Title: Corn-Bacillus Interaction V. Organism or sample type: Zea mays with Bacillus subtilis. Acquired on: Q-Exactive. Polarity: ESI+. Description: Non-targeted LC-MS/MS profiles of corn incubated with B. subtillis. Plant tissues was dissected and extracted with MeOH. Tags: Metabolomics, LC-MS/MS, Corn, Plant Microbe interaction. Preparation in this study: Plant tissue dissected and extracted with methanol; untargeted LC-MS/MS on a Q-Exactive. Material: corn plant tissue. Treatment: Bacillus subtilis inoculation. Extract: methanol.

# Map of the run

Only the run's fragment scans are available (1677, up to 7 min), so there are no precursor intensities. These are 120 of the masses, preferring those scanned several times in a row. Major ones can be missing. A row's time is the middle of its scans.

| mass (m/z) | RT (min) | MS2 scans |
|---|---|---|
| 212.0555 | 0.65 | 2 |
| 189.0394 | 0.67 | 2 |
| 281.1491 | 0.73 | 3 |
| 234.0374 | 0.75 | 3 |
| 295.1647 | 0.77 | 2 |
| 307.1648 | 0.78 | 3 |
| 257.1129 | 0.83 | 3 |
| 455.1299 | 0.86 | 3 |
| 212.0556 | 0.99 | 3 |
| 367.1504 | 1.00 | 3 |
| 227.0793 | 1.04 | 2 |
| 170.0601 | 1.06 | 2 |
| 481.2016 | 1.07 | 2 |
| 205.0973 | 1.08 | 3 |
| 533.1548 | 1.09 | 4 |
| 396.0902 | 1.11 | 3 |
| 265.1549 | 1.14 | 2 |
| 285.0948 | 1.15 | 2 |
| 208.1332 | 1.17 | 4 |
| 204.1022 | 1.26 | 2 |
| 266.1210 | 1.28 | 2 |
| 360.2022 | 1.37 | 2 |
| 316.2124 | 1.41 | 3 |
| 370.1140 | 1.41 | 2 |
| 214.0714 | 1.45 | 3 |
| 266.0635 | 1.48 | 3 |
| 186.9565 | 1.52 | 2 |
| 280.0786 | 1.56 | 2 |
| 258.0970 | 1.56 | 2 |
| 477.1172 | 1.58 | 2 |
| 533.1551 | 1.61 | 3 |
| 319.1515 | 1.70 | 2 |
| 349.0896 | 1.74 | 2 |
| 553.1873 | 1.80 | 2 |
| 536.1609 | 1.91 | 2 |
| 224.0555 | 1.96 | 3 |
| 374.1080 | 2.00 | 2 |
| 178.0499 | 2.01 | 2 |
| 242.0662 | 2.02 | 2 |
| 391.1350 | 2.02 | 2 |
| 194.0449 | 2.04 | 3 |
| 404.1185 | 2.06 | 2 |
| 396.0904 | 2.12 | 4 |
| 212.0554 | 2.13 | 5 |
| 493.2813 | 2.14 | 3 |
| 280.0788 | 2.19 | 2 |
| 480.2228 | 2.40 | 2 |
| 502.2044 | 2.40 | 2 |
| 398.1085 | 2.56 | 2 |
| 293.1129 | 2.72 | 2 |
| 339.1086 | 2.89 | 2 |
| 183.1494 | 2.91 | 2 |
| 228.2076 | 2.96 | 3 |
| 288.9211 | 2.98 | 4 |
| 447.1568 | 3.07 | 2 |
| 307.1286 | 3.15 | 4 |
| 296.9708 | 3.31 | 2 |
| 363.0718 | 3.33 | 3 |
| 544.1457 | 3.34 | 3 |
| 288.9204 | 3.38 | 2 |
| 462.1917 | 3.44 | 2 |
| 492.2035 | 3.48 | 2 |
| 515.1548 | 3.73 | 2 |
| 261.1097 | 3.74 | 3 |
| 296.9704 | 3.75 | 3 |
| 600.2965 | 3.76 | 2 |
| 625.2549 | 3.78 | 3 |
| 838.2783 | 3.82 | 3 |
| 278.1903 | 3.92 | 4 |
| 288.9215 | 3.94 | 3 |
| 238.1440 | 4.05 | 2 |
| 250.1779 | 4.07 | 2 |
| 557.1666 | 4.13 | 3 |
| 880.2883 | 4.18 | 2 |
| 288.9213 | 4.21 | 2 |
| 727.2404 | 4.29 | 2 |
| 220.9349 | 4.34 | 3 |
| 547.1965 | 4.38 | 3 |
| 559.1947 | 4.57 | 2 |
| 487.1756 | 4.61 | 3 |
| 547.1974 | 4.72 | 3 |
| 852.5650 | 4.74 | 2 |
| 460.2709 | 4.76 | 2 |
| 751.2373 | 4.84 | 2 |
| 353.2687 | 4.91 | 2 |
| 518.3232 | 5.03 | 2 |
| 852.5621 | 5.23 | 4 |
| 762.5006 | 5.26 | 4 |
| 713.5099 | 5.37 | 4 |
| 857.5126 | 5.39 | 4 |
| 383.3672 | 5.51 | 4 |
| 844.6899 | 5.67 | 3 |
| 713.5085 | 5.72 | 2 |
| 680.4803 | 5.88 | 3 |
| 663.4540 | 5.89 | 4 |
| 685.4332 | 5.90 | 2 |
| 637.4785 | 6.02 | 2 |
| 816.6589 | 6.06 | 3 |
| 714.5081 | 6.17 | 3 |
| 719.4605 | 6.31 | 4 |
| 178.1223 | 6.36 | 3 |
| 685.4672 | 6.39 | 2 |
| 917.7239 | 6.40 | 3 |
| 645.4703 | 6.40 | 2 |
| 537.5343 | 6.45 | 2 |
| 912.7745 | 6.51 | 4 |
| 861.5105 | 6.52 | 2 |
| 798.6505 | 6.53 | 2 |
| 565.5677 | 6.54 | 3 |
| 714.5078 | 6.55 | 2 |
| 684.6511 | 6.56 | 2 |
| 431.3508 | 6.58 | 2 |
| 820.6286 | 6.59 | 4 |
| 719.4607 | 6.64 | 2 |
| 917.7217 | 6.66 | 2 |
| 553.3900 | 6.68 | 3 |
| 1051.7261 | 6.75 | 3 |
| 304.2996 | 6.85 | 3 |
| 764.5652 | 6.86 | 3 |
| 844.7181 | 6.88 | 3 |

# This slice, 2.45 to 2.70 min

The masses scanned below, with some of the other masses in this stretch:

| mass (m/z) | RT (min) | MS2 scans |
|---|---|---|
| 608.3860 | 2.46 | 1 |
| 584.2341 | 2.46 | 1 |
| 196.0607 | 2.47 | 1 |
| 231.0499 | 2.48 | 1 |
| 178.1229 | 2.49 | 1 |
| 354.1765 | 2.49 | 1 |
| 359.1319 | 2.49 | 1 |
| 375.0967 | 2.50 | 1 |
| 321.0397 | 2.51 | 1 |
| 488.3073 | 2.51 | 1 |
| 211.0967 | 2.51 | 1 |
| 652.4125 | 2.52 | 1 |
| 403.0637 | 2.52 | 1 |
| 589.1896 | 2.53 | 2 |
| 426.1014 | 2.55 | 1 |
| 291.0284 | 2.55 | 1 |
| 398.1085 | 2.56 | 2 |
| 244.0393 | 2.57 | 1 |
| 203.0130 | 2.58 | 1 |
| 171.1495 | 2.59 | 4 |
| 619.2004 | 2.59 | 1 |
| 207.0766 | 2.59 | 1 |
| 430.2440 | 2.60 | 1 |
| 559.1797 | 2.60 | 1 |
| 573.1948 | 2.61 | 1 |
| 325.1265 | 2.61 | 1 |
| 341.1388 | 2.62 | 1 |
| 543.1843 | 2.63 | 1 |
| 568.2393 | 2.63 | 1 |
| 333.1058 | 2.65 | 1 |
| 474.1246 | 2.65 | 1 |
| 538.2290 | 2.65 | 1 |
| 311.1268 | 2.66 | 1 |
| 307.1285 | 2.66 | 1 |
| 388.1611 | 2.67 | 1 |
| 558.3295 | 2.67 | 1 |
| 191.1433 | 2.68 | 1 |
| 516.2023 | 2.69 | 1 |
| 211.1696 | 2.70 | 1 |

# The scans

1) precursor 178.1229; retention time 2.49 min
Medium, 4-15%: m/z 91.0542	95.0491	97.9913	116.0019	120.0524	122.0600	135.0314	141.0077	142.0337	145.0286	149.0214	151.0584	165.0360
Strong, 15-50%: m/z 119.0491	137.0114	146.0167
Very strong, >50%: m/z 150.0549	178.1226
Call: C11H16NO+; most likely C11H15NO as [M+H]+. No structure assigned.

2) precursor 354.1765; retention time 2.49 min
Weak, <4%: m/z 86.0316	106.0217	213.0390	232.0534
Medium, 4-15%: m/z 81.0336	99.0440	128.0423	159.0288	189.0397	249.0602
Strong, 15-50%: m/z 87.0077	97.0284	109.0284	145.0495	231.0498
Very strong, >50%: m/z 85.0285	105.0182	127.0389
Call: C14H28NO9+; most likely C14H24O9 as [M+NH4]+. No structure assigned.
Structure candidates for C14H24O9 [M+NH4]+, most likely first:
CC(C)CCOC1OC(COC(=O)CC(=O)O)C(O)C(O)C1O (in silico), p=0.07
CCCCCOC1OC(COC(=O)CC(=O)O)C(O)C(O)C1O (in silico), p=0.05
something else, p=0.88
Fragment ions:
81.0336 = C5H5O+
85.0285 = C4H5O2+
87.0077 = C3H3O3+
97.0284 = C5H5O2+
99.0440 = C5H7O2+
105.0182 = C3H5O4+
109.0284 = C6H5O2+
127.0389 = C6H7O3+
145.0495 = C6H9O4+
159.0288 = C6H7O5+
189.0397 = C7H9O6+

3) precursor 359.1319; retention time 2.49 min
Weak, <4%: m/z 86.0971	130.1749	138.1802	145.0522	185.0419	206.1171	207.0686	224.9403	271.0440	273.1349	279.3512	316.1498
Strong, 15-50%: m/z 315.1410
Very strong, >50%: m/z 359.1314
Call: Elutes with scan 2, and the two masses fit one molecule, C14H24O9, as [M+NH4]+ there and [M+Na]+ here. That would make the ion C14H24NaO9+.
Fragment ions:
185.0419 = C6H10NaO5+ (C8H14O4 lost)
315.1410 = C13H24NaO7+ (CO2 lost)
359.1314 = C14H24NaO9+ (precursor)

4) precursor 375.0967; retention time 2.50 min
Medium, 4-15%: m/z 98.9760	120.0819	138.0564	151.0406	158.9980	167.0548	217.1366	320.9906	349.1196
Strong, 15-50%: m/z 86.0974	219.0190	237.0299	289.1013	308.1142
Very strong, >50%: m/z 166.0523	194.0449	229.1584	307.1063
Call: Reads as iron adduct ion (FeC15H24N2O4Na+).

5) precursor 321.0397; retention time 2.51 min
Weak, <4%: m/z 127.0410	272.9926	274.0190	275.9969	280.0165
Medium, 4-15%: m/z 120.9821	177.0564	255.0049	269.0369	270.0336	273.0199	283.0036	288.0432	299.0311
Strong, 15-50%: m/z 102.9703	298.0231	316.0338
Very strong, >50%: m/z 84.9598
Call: Reads as calcium adduct ion (CaC12H13N2O6+).

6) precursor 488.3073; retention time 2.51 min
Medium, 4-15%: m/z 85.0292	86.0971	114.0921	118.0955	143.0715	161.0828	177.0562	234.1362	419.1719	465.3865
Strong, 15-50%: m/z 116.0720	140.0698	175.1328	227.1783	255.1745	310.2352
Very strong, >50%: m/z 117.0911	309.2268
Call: C21H46NO11+; most likely C21H42O11 as [M+NH4]+. No structure assigned.
Structure candidates for C21H42O11 [M+NH4]+, most likely first:
CC(O)COC(C)COC(C)COC(C)COC(C)COC1OC(CO)C(O)C(O)C1O (in silico), p=0.07
CC(CO)OCC(C)OCC(C)OCC(C)OCC(C)OC1OC(CO)C(O)C(O)C1O (in silico), p=0.06
something else, p=0.87
Fragment ions:
85.0292 = C4H5O2+
117.0911 = C6H13O2+
175.1328 = C9H19O3+
227.1783 = C17H23+
255.1745 = C18H23O+
309.2268 = C15H33O6+ (C6H13NO5 lost)

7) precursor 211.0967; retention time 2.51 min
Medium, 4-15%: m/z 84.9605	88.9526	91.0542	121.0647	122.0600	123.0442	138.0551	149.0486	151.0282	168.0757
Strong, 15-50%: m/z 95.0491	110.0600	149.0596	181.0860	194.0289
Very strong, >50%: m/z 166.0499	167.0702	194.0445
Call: Ion formula C11H15O4+; adduct and structure open. Some main peaks are unassigned, so the spectrum may be mixed.

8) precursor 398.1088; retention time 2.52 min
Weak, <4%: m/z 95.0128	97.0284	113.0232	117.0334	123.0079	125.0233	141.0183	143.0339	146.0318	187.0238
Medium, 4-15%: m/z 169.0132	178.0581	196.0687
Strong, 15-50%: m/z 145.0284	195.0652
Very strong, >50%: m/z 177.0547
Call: Tentative composition C17H20NO10+. This ion alone may not settle the call.
Fragment ions:
145.0284 = C9H5O2+
169.0132 = C7H5O5+
177.0547 = C10H9O3+
195.0652 = C10H11O4+

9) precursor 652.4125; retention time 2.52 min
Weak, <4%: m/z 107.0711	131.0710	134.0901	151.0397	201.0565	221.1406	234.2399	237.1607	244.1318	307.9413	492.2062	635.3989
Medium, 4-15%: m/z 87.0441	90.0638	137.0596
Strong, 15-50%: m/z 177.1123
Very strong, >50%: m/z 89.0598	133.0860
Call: Tentative: HO-PEG14-OH (C28H58O15, [M+NH4]+), OCCOCCOCCOCCOCCOCCOCCOCCOCCOCCOCCOCCOCCOCCO, or a close isomer.
Fragment ions:
87.0441 = C4H7O2+
89.0598 = C4H9O2+
131.0710 = C6H11O3+
133.0860 = C6H13O3+
177.1123 = C8H17O4+

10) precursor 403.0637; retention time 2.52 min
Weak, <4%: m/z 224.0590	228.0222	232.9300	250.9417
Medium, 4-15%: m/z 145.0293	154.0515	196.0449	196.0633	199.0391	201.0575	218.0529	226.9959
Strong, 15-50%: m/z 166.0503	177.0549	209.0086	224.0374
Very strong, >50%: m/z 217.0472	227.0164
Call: Formula candidates: C15H19N2O7S2+, score 0.11.

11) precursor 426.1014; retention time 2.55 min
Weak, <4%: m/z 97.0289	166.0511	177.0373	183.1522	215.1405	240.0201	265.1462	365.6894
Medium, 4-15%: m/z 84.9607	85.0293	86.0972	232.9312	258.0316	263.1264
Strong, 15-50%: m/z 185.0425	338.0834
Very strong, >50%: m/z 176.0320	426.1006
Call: C16H21NNaO11+; most likely C16H21NO11 as [M+Na]+. No structure assigned.
Fragment ions:
85.0293 = C4H5O2+
86.0972 = C5H12N+
176.0320 = C7H7NNaO3+
185.0425 = C6H10NaO5+
263.1264 = C13H20NaO4+ (C3HNO7 lost)
338.0834 = C13H17NNaO8+ (C3H4O3 lost)
426.1006 = C16H21NNaO11+ (precursor)

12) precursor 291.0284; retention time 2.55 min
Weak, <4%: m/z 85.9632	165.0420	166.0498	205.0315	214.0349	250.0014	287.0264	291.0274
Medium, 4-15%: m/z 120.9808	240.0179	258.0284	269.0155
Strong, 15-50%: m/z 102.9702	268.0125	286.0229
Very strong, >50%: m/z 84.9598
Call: Reads as calcium adduct ion (CaC11H11N2O5+).

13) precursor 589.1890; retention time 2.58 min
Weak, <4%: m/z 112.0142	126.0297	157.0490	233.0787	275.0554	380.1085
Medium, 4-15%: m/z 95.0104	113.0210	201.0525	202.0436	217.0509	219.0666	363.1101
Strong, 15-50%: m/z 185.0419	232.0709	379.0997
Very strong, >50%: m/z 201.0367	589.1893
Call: C27H34NaO13+; most likely C27H34O13 as [M+Na]+. No structure assigned.
Fragment ions:
95.0104 = C3H4NaO2+
113.0210 = C3H6NaO3+
185.0419 = C6H10NaO5+
201.0367 = C6H10NaO6+
201.0525 = C10H10NaO3+
232.0709 = C11H13NaO4+•
233.0787 = C11H14NaO4+
379.0997 = C16H20NaO9+
589.1893 = C27H34NaO13+ (precursor)

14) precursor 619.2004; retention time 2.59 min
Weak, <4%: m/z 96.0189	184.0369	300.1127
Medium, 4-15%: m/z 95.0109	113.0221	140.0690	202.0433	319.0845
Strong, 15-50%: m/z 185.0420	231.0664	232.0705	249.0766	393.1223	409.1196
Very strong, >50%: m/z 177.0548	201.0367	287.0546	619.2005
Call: C28H36NaO14+; most likely C28H36O14 as [M+Na]+. No structure assigned.
Structure candidates for C28H36O14 [M+Na]+, most likely first:
COc1cc(C(O)C(COC2OC(CO)C(O)C(O)C2O)Oc2c(OC)cc(C=CCO)cc2OC)cc2c1OCO2 (in silico), p=0.07
COc1cc(C=CCO)cc(OC)c1OC(CO)C(=O)c1cc(OC)c(OC2OC(CO)C(O)C(O)C2O)c(OC)c1 (in silico), p=0.03
something else, p=0.90
Fragment ions:
95.0109 = C3H4NaO2+
177.0548 = C10H9O3+
185.0420 = C6H10NaO5+
201.0367 = C6H10NaO6+
231.0664 = C13H11O4+
232.0705 = C11H13NaO4+•
249.0766 = C13H13O5+
287.0546 = C15H11O6+
393.1223 = C12H25O14+
619.2005 = C28H36NaO14+ (precursor)

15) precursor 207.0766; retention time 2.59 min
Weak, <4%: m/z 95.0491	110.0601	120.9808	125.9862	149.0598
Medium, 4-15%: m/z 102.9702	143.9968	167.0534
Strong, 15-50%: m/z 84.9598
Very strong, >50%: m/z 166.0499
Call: Tentative composition C10H11N2O3+. This ion alone may not settle the call.
Fragment ions:
166.0499 = C8H8NO3+ (C2H3N lost)

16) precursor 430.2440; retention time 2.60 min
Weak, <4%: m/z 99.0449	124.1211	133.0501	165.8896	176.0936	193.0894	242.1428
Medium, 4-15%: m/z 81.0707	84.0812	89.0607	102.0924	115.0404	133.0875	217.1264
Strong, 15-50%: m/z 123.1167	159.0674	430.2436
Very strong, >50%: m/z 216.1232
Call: [M+H]+ of C21H35NO8, probably COC(=O)CCC(=O)OCCN1C(C)(C)CC(OC(=O)CCC(=O)OC)CC1(C)C.
Structure candidates for C21H35NO8 [M+H]+, most likely first:
COC(=O)CCC(=O)OCCN1C(C)(C)CC(OC(=O)CCC(=O)OC)CC1(C)C, p=0.77
something else, p=0.23
Fragment ions:
81.0707 = C6H9+
84.0812 = C5H10N+ tetrahydropyridinium (piperidine type)
89.0607 = C4H9O2+
123.1167 = C9H15+
159.0674 = C10H9NO+•
216.1232 = C10H18NO4+
430.2436 = C21H36NO8+ (precursor)

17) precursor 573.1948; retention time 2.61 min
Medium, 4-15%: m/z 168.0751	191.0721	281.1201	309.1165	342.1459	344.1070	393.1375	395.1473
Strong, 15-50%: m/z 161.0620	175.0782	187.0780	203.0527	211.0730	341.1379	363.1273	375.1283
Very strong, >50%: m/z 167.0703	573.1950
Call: C27H34NaO12+; most likely C27H34O12 as [M+Na]+. No structure assigned.
Structure candidates for C27H34O12 [M+Na]+, most likely first:
COc1cc(C2Oc3c(OC)cc(C=CCOC4OC(CO)C(O)C(O)C4O)cc3C2CO)cc(OC)c1O (in silico), p=0.11
something else, p=0.89
Fragment ions:
167.0703 = C9H11O3+
203.0527 = C6H12NaO6+
211.0730 = C12H12NaO2+
573.1950 = C27H34NaO12+ (precursor)

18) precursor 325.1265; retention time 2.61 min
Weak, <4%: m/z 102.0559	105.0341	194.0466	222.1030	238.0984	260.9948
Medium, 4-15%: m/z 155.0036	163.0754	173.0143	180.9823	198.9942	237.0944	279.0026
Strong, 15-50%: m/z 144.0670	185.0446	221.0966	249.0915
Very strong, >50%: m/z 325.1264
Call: Reads as calcium adduct ion (CaC14H25N2O2S+).

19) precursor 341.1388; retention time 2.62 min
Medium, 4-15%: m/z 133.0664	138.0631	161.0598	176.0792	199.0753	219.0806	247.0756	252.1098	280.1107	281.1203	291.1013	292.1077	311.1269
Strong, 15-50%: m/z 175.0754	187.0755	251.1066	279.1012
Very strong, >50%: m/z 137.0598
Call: Ion formula C20H21O5+; adduct and structure open.
Structure candidates for C20H22O6 [M+H-H2O]+, most likely first:
Dehydrodiconiferyl alcohol, COc1cc(C2Oc3c(OC)cc(C=CCO)cc3C2CO)ccc1O, p=0.09
COc1cc(C2Oc3cc(C=CCO)cc(OC)c3C2CO)ccc1O, p=0.03
something else, p=0.88
Fragment ions:
137.0598 = C8H9O2+
161.0598 = C10H9O2+ (C10H12O3 lost)
175.0754 = C11H11O2+ (C9H10O3 lost)
187.0755 = C12H11O2+ (C8H10O3 lost)
199.0753 = C13H11O2+ (C7H10O3 lost)
219.0806 = C16H11O+ (C4H10O4 lost)
247.0756 = C17H11O2+
251.1066 = C17H15O2+ (C3H6O3 lost)
279.1012 = C18H15O3+ (C2H6O2 lost)
291.1013 = C19H15O3+
311.1269 = C19H19O4+ (CH2O lost)

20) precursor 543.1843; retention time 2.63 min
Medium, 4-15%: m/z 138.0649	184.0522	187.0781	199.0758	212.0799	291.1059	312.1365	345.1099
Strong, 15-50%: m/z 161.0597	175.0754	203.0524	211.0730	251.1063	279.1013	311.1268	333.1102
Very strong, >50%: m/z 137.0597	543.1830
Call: [M+Na]+ of C26H32O11; a weak lead is COc1cc(C2Oc3c(OC)cc(C=CCOC4OC(CO)C(O)C(O)C4O)cc3C2CO)ccc1O or something close to it.
Structure candidates for C26H32O11 [M+Na]+, most likely first:
COc1cc(C2Oc3c(OC)cc(C=CCOC4OC(CO)C(O)C(O)C4O)cc3C2CO)ccc1O, p=0.35
Dehydrodiconiferyl alcohol 4-O-beta-D-glucopyranoside, COc1cc(C2Oc3c(OC)cc(C=CCO)cc3C2CO)ccc1OC1OC(CO)C(O)C(O)C1O, p=0.08
something else, p=0.57
Fragment ions:
137.0597 = C8H9O2+
161.0597 = C10H9O2+
175.0754 = C11H11O2+
199.0758 = C13H11O2+
203.0524 = C6H12NaO6+
211.0730 = C12H12NaO2+
251.1063 = C17H15O2+
279.1013 = C18H15O3+
333.1102 = C19H18NaO4+
345.1099 = C20H18NaO4+ (C6H14O7 lost)
543.1830 = C26H32NaO11+ (precursor)

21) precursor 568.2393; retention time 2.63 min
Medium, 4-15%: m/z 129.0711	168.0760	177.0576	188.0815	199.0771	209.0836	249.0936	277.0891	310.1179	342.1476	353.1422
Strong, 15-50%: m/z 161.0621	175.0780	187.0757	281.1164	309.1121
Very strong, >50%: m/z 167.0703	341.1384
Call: Appears at about the same time as scan 17, and together they fit one molecule, C27H34O12, as [M+Na]+ there and [M+NH4]+ here. So this ion is probably C27H38NO12+.
Structure candidates for C27H34O12 [M+NH4]+, most likely first:
COc1cc(C2Oc3c(OC)cc(C=CCOC4OC(CO)C(O)C(O)C4O)cc3C2CO)cc(OC)c1O (in silico), p=0.13
Scorzonoside, COc1cc(C2Oc3c(OC)cc(C=CCO)cc3C2CO)cc(OC)c1OC1OC(CO)C(O)C(O)C1O, p=0.07
something else, p=0.80
Fragment ions:
167.0703 = C9H11O3+
187.0757 = C12H11O2+
281.1164 = C18H17O3+
309.1121 = C19H17O4+
341.1384 = C20H21O5+
342.1476 = C20H22O5+•

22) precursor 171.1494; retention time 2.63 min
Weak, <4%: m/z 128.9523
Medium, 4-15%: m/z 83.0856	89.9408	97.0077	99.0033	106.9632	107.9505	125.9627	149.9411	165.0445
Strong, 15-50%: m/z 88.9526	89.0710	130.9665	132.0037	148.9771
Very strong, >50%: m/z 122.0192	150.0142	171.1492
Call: Tentative composition C9H19N2O+. This spectrum alone may not be enough to confirm it. Some main peaks are unassigned, so the spectrum may be mixed.

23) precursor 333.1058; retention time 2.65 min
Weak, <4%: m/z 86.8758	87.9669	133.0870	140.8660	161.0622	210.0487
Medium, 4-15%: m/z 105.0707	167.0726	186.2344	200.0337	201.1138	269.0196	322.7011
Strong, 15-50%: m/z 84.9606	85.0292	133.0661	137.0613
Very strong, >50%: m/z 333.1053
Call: Fragments with one fitting formula: 105.0707 C8H9+, 85.0292 C4H5O2+.

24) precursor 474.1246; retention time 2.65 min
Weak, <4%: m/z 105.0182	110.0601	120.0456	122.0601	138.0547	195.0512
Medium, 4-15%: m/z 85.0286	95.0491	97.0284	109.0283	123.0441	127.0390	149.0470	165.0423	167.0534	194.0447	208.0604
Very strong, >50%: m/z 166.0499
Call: Ion formula C19H24NO13+; adduct and structure open.
Fragment ions:
85.0286 = C4H5O2+
95.0491 = C6H7O+
97.0284 = C5H5O2+
109.0283 = C6H5O2+
123.0441 = C7H7O2+
127.0390 = C6H7O3+
166.0499 = C8H8NO3+
194.0447 = C9H8NO4+
208.0604 = C10H10NO4+

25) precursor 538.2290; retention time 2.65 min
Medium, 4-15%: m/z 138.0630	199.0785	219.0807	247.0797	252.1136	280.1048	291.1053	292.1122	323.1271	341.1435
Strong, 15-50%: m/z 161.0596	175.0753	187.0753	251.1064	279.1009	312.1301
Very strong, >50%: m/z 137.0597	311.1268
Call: Elutes with scan 20, and together they fit one molecule, C26H32O11, as [M+Na]+ there and [M+NH4]+ here. From this scan alone: C26H32O11, [M+NH4]+: Dehydrodiconiferyl alcohol 4-O-beta-D-glucopyranoside or an isomer (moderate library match). COc1cc(C2Oc3c(OC)cc(C=CCO)cc3C2CO)ccc1OC1OC(CO)C(O)C(O)C1O.
Fragment ions:
137.0597 = C8H9O2+
161.0596 = C10H9O2+
175.0753 = C11H11O2+
187.0753 = C12H11O2+
219.0807 = C16H11O+
251.1064 = C17H15O2+
279.1009 = C18H15O3+
292.1122 = C22H14N+
311.1268 = C19H19O4+
341.1435 = C13H25O10+ (C13H11NO lost)

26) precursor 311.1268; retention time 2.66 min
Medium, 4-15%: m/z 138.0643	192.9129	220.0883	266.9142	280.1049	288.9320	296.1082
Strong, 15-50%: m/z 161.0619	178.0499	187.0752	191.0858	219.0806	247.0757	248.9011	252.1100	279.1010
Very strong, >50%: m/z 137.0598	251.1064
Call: Tentative composition C19H19O4+. A better scan would help confirm this.
Fragment ions:
137.0598 = C8H9O2+ (C11H10O2 lost)
187.0752 = C12H11O2+ (C7H8O2 lost)
191.0858 = C15H11+ (C4H8O4 lost)
219.0806 = C16H11O+ (C3H8O3 lost)
247.0757 = C17H11O2+
251.1064 = C17H15O2+ (C2H4O2 lost)
279.1010 = C18H15O3+ (CH4O lost)

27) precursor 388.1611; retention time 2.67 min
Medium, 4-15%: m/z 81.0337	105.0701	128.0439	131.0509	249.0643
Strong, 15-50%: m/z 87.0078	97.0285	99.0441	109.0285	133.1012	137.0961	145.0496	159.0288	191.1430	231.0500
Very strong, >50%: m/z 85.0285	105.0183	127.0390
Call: C17H26NO9+; most likely C17H22O9 as [M+NH4]+. No structure assigned.
Structure candidates for C17H22O9 [M+NH4]+, most likely first:
O=C(O)CC(=O)OCC1OC(OCCc2ccccc2)C(O)C(O)C1O (in silico), p=0.15
something else, p=0.85
Fragment ions:
81.0337 = C5H5O+
85.0285 = C4H5O2+
87.0078 = C3H3O3+
97.0285 = C5H5O2+
99.0441 = C5H7O2+
105.0183 = C3H5O4+
105.0701 = C8H9+
109.0285 = C6H5O2+
127.0390 = C6H7O3+
133.1012 = C10H13+
137.0961 = C9H13O+
145.0496 = C6H9O4+
159.0288 = C6H7O5+
191.1430 = C13H19O+ (C4H7NO8 lost)
231.0500 = C9H11O7+ (C8H15NO2 lost)

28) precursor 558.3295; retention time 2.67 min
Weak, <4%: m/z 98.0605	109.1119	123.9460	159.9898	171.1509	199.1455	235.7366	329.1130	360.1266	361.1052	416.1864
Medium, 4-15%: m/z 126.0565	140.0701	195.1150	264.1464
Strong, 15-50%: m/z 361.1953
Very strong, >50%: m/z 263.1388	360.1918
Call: [M+H]+ of C29H43N5O6; probably CC(C)C(N)C(=O)NC(C(=O)N1CCCC1C(=O)N1CCCC1C(=O)NC(Cc1ccccc1)C(=O)O)C(C)C or a near isomer.
Fragment ions:
140.0701 = C7H10NO2+
263.1388 = C14H19N2O3+
264.1464 = C12H18N5O2+
360.1918 = C19H26N3O4+ (C10H18N2O2 lost)

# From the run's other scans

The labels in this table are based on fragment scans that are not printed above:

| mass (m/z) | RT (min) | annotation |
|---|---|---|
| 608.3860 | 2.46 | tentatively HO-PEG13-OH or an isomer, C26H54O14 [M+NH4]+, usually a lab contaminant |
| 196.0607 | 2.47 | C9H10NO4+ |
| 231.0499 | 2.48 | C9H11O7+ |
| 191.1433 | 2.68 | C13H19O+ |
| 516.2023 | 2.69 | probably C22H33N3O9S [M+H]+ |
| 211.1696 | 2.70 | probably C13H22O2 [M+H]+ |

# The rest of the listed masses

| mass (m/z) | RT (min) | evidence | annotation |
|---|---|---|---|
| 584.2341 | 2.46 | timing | probably [M+NH4]+ of the molecule that gives 589.1896 (C27H34O13) |
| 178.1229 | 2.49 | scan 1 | probably C11H15NO [M+H]+ |
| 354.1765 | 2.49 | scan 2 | probably C14H24O9 [M+NH4]+ |
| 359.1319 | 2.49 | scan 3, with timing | probably [M+Na]+ of the molecule that gives 354.1765 (C14H24O9) |
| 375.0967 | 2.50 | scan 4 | probably an iron adduct ion |
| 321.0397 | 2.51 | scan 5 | probably a calcium adduct ion |
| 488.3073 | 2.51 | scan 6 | probably C21H42O11 [M+NH4]+ |
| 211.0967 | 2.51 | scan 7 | probably C11H15O4+ (the spectrum may be mixed) |
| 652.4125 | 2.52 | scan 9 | tentatively HO-PEG14-OH or an isomer, C28H58O15 [M+NH4]+, usually a lab contaminant |
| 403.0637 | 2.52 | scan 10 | unassigned |
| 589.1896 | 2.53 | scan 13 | probably C27H34O13 [M+Na]+ |
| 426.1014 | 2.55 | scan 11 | probably C16H21NO11 [M+Na]+ |
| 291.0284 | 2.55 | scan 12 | probably a calcium adduct ion |
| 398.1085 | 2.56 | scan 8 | tentatively C17H20NO10+ |
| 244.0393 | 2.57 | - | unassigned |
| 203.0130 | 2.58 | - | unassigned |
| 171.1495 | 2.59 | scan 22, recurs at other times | tentatively C9H19N2O+ (the spectrum may be mixed) (perhaps background, or a peak's tail) |
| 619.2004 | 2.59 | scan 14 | probably C28H36O14 [M+Na]+ |
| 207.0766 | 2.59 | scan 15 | tentatively C10H11N2O3+ |
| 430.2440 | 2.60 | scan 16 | likely COC(=O)CCC(=O)OCCN1C(C)(C)CC(OC(=O)CCC(=O)OC)CC1(C)C, C21H35NO8 [M+H]+, usually a lab contaminant |
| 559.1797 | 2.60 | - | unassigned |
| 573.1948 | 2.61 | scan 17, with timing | probably [M+Na]+ of the molecule that gives 568.2393 (C27H34O12) |
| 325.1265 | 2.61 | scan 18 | probably a calcium adduct ion |
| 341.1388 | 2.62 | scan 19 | C20H21O5+ |
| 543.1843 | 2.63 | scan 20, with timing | tentatively COc1cc(C2Oc3c(OC)cc(C=CCOC4OC(CO)C(O)C(O)C4O)cc3C2CO)ccc1O or an isomer, C26H32O11 [M+Na]+, though it may just be [M+Na]+ of the molecule that gives 538.2290 (C26H32O11) |
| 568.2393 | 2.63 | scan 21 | probably C27H34O12 [M+NH4]+ |
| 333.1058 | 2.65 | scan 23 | unassigned |
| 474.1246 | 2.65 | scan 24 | C19H24NO13+ |
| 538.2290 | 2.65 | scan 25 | tentatively Dehydrodiconiferyl alcohol 4-O-beta-D-glucopyranoside or an isomer, C26H32O11 [M+NH4]+ |
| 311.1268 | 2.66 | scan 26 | tentatively C19H19O4+ |
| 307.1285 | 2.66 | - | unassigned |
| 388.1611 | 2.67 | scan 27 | probably C17H22O9 [M+NH4]+ |
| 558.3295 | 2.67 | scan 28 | likely CC(C)C(N)C(=O)NC(C(=O)N1CCCC1C(=O)N1CCCC1C(=O)NC(Cc1ccccc1)C(=O)O)C(C)C or an isomer, C29H43N5O6 [M+H]+ |

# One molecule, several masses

- At 2.49 min, 2 masses probably come from one molecule, C14H24O9: 354.1765 [M+NH4]+ and 359.1319 [M+Na]+.
- At 2.53 min, 2 masses probably come from one molecule, C27H34O13: 589.1896 [M+Na]+ and 584.2341 [M+NH4]+.
- At 2.63 min, 2 masses probably come from one molecule, C27H34O12: 568.2393 [M+NH4]+ and 573.1948 [M+Na]+.